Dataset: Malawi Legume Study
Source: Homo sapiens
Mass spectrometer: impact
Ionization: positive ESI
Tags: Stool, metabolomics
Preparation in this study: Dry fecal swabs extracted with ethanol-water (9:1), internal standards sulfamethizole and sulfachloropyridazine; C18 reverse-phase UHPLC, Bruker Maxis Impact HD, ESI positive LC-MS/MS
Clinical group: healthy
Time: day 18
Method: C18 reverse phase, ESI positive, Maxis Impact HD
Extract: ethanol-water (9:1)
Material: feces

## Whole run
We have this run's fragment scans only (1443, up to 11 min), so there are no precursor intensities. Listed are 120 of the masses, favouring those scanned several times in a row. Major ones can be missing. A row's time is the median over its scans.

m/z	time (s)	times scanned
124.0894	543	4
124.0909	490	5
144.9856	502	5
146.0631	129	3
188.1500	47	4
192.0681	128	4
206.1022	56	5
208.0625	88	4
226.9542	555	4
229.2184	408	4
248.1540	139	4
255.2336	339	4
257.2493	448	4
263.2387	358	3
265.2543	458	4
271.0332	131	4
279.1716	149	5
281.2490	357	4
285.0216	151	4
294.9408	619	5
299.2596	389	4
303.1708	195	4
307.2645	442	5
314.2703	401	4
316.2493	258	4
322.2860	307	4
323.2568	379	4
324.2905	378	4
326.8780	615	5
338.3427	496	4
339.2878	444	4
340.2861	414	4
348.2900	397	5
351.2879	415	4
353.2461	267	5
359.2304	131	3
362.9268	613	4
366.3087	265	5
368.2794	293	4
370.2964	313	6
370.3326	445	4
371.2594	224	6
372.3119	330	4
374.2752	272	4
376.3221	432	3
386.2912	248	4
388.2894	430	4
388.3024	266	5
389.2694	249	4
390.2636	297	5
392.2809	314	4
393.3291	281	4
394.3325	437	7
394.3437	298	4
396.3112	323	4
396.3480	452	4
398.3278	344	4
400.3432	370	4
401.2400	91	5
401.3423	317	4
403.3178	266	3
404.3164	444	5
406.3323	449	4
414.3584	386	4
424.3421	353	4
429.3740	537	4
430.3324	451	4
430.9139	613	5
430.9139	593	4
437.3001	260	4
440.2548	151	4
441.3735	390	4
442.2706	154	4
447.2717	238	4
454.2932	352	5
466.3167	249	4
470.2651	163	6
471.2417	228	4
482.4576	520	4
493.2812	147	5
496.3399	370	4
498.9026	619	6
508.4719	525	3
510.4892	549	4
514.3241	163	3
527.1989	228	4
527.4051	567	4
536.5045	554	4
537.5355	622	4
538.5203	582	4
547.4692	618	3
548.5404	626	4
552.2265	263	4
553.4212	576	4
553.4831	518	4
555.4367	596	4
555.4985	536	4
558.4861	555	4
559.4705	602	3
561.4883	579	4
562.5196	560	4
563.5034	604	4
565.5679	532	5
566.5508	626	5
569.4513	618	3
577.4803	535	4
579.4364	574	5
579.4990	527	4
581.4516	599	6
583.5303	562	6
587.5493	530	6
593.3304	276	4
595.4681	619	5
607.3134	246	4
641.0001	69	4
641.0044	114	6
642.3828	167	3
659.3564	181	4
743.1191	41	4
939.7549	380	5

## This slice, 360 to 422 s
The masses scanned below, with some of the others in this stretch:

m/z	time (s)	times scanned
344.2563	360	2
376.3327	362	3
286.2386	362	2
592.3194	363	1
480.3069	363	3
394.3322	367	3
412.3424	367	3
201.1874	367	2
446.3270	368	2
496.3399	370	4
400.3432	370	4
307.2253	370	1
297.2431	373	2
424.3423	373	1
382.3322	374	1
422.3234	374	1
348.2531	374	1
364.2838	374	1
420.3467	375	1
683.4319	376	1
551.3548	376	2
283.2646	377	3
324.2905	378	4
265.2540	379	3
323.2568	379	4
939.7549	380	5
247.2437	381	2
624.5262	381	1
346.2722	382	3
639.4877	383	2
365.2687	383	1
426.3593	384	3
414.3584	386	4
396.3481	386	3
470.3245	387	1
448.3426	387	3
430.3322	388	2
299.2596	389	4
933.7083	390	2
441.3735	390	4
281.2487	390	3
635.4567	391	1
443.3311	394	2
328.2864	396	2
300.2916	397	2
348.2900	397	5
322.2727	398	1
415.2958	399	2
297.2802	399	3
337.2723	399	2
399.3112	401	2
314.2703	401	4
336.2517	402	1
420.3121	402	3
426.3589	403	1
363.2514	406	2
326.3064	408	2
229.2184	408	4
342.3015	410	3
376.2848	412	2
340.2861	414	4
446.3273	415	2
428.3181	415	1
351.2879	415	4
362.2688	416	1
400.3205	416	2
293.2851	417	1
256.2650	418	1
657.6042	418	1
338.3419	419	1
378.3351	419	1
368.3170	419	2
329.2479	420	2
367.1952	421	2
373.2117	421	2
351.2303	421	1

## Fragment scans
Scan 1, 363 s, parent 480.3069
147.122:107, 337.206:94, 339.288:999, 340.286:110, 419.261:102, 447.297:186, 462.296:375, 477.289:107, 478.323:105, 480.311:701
Lipid: LPE 18:1 (C23H46NO7P, [M+H]+). The chain is known only by its carbons and double bonds.
Peaks: 339.288: C21H39O3+; 340.286: C20H38NO3+; 462.296: C23H45NO6P+; 480.311: C23H47NO7P+ (precursor)

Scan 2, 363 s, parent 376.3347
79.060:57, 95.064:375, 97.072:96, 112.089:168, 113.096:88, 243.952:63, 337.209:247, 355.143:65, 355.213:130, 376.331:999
Ion formula probably C23H42N3O+. This scan alone may not settle the call.

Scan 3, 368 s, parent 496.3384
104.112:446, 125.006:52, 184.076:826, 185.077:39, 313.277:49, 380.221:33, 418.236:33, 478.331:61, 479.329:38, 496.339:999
The ion is C24H51NO7P+. (p = 1.00). Class: Glycerophospholipids.
Peaks: 184.076: C12H10NO+; 380.221: C17H35NO6P+; 478.331: C24H49NO6P+; 496.339: C24H51NO7P+ (precursor)

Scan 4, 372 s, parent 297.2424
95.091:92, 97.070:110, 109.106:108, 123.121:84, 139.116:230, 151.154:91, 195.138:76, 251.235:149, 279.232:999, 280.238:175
The ion is C18H33O3+. (p = 1.00).
Peaks: 195.138: C12H19O2+; 251.235: C17H31O+; 279.232: C18H31O2+

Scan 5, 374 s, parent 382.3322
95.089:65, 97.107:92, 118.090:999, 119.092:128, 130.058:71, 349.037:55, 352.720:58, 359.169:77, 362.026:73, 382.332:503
The ion is C23H44NO3+. Much of the strong signal is not assigned to this ion.

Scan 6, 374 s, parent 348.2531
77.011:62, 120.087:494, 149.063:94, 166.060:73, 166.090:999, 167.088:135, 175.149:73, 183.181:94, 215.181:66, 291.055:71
Ion formula probably C21H34NO3+. Much of the strong signal is not assigned to this ion.

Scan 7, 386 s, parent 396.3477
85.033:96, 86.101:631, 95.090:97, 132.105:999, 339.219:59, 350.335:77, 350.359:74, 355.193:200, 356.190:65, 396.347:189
The ion is C24H46NO3+. Much of the strong signal is not assigned to this ion.

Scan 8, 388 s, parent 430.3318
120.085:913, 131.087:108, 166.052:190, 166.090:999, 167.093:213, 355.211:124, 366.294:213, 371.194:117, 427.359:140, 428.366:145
The ion is C27H44NO3+. Much of the strong signal is not assigned to this ion.

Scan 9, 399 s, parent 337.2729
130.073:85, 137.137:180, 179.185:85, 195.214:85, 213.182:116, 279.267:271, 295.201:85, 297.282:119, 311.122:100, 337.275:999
The ion is C21H37O3+. This scan alone may not settle the call.

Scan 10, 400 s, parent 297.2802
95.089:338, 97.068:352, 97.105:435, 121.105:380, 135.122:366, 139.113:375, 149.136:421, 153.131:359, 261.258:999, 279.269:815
The ion is C19H37O2+. This scan alone may not settle the call. Much of the strong signal is not assigned to this ion.

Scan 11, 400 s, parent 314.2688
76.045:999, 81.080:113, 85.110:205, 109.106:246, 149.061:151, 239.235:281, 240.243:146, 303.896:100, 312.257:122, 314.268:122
Ion formula probably C18H36NO3+. Much of the strong signal is not assigned to this ion.

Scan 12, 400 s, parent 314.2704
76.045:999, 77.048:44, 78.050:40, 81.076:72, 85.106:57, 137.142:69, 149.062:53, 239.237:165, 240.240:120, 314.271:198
The ion is C18H36NO3+. Much of the strong signal is not assigned to this ion.

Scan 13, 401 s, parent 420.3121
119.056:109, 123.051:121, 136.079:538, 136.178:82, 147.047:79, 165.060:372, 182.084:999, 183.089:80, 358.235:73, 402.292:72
The ion is C25H42NO4+. Much of the strong signal is not assigned to this ion.

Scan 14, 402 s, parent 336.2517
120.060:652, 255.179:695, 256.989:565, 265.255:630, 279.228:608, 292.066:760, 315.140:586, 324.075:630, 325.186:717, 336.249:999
The ion is C18H35NNaO3+. Another ion of the same compound would help confirm this. Much of the strong signal is not assigned to this ion.

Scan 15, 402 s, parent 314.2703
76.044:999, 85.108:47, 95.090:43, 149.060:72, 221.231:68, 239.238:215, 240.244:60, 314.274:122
The ion is C18H36NO3+. Much of the strong signal is not assigned to this ion.

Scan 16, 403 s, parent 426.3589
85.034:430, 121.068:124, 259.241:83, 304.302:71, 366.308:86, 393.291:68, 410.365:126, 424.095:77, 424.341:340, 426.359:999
The ion is C25H48NO4+. This scan alone may not settle the call.

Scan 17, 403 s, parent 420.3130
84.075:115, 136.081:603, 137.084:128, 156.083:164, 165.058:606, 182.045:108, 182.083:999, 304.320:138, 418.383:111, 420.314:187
The ion is C25H42NO4+. Much of the strong signal is not assigned to this ion.

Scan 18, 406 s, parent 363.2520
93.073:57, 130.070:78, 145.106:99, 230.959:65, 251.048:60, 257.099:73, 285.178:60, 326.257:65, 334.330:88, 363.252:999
Ion formula probably C20H36NaO4+. Another ion of the same compound would help confirm this.

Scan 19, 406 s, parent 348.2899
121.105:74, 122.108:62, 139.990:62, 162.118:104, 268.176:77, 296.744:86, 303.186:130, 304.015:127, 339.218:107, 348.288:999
Ion formula probably C22H38NO2+. This scan alone may not settle the call.

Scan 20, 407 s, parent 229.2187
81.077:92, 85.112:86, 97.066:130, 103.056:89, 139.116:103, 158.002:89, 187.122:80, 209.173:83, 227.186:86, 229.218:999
The ion is C14H29O2+. This scan alone may not settle the call.

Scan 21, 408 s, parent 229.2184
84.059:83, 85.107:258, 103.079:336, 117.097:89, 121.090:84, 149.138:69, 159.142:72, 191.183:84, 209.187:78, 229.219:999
The ion is C14H29O2+. This scan alone may not settle the call.

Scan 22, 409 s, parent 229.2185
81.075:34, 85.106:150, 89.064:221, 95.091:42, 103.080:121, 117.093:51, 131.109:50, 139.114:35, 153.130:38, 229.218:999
Ion formula probably C14H29O2+. This scan alone may not settle the call.

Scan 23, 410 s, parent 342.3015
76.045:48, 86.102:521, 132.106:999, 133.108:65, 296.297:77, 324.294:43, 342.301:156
The ion is C20H40NO3+. This scan alone may not settle the call. Much of the strong signal is not assigned to this ion.

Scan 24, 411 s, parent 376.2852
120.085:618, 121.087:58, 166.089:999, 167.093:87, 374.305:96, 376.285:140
The ion is C23H38NO3+. This scan alone may not settle the call. Much of the strong signal is not assigned to this ion.

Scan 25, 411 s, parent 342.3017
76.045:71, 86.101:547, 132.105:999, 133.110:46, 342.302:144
The ion is C20H40NO3+. This scan alone may not settle the call. Much of the strong signal is not assigned to this ion.

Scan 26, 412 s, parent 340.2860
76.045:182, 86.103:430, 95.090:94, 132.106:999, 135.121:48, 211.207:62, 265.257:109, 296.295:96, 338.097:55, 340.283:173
Ion formula probably C20H38NO3+. Much of the strong signal is not assigned to this ion.

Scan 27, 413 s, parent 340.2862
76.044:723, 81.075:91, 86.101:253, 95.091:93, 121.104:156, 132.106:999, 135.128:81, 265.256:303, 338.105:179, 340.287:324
The ion is C20H38NO3+. Much of the strong signal is not assigned to this ion.

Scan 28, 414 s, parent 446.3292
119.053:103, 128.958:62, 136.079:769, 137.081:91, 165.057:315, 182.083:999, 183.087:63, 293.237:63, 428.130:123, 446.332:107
The ion is C27H44NO4+. This scan alone may not settle the call. Much of the strong signal is not assigned to this ion.

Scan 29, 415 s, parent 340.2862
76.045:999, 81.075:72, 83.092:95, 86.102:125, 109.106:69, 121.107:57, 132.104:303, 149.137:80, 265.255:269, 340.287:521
The ion is C20H38NO3+. Much of the strong signal is not assigned to this ion.

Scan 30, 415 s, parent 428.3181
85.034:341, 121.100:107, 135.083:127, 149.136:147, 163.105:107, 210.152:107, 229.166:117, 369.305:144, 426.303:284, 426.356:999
Ion formula probably C27H42NO3+. Another ion of the same compound would help confirm this. Much of the strong signal is not assigned to this ion.

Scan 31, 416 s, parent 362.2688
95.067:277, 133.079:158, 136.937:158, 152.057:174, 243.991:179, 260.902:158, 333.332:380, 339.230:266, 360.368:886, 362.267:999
The ion is C20H37NNaO3+. Another ion of the same compound would help confirm this.

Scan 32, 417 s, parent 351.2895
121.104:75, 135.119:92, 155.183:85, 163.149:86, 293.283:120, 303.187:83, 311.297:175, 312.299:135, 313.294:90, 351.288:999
Ion formula probably C22H39O3+.

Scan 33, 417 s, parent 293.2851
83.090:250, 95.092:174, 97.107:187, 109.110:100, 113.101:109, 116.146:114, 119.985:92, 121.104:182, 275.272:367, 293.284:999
The ion is C20H37O+.

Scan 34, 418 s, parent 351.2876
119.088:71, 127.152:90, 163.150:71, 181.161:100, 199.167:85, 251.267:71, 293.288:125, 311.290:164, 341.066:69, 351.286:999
Ion formula probably C22H39O3+. This scan alone may not settle the call.

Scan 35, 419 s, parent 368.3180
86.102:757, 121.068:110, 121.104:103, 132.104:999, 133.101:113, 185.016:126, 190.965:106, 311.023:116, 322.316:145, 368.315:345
Ion formula probably C22H42NO3+. Much of the strong signal is not assigned to this ion.

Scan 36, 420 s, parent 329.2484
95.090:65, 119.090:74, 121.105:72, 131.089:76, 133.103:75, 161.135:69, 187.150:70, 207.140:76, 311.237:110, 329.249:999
The ion is C22H33O2+. This scan alone may not settle the call.

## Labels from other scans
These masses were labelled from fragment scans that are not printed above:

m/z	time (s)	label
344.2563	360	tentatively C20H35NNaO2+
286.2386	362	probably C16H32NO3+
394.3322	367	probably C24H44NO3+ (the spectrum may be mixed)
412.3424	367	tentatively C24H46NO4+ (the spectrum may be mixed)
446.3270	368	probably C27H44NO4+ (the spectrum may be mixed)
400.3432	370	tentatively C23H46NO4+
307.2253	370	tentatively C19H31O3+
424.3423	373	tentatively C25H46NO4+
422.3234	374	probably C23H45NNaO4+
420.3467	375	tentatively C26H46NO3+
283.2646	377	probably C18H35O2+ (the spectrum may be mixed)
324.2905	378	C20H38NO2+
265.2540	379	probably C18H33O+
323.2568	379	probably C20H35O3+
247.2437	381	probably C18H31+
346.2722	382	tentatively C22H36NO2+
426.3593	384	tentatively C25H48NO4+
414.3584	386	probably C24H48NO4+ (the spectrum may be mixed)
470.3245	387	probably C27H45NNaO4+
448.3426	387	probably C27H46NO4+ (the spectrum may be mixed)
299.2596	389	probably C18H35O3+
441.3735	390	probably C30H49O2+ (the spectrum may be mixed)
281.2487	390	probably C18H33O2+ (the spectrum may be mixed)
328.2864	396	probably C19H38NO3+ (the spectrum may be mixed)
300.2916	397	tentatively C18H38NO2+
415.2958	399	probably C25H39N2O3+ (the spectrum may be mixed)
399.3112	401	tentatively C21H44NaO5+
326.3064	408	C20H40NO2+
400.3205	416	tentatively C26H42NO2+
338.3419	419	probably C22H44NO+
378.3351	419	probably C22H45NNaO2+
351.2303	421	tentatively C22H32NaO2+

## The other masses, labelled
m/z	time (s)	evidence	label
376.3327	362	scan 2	tentatively C23H42N3O+
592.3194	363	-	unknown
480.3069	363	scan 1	LPE 18:1, C23H46NO7P [M+H]+
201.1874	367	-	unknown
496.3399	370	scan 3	C24H51NO7P+
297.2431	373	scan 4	C18H33O3+
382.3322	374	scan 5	probably C23H44NO3+ (the spectrum may be mixed)
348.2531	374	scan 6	tentatively C21H34NO3+ (the spectrum may be mixed)
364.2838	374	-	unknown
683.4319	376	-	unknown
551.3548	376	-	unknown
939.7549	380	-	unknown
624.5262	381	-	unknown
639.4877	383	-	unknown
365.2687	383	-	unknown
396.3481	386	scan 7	probably C24H46NO3+ (the spectrum may be mixed)
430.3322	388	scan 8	probably C27H44NO3+ (the spectrum may be mixed)
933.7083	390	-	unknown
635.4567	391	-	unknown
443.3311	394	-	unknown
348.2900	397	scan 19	tentatively C22H38NO2+
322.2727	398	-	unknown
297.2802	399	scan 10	probably C19H37O2+ (the spectrum may be mixed)
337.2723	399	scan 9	probably C21H37O3+
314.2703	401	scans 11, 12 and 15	tentatively C18H36NO3+ (the spectrum may be mixed)
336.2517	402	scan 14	probably C18H35NNaO3+ (the spectrum may be mixed)
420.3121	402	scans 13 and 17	probably C25H42NO4+ (the spectrum may be mixed)
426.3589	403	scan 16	probably C25H48NO4+
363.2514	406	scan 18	tentatively C20H36NaO4+
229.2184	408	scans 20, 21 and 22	probably C14H29O2+
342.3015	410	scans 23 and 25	probably C20H40NO3+ (the spectrum may be mixed)
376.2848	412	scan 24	probably C23H38NO3+ (the spectrum may be mixed)
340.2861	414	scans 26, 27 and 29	tentatively C20H38NO3+ (the spectrum may be mixed)
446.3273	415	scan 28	probably C27H44NO4+ (the spectrum may be mixed)
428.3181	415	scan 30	tentatively C27H42NO3+ (the spectrum may be mixed)
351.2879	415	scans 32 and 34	tentatively C22H39O3+
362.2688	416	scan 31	probably C20H37NNaO3+
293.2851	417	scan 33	probably C20H37O+
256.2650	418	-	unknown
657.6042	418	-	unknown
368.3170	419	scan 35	tentatively C22H42NO3+ (the spectrum may be mixed)
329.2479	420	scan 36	probably C22H33O2+
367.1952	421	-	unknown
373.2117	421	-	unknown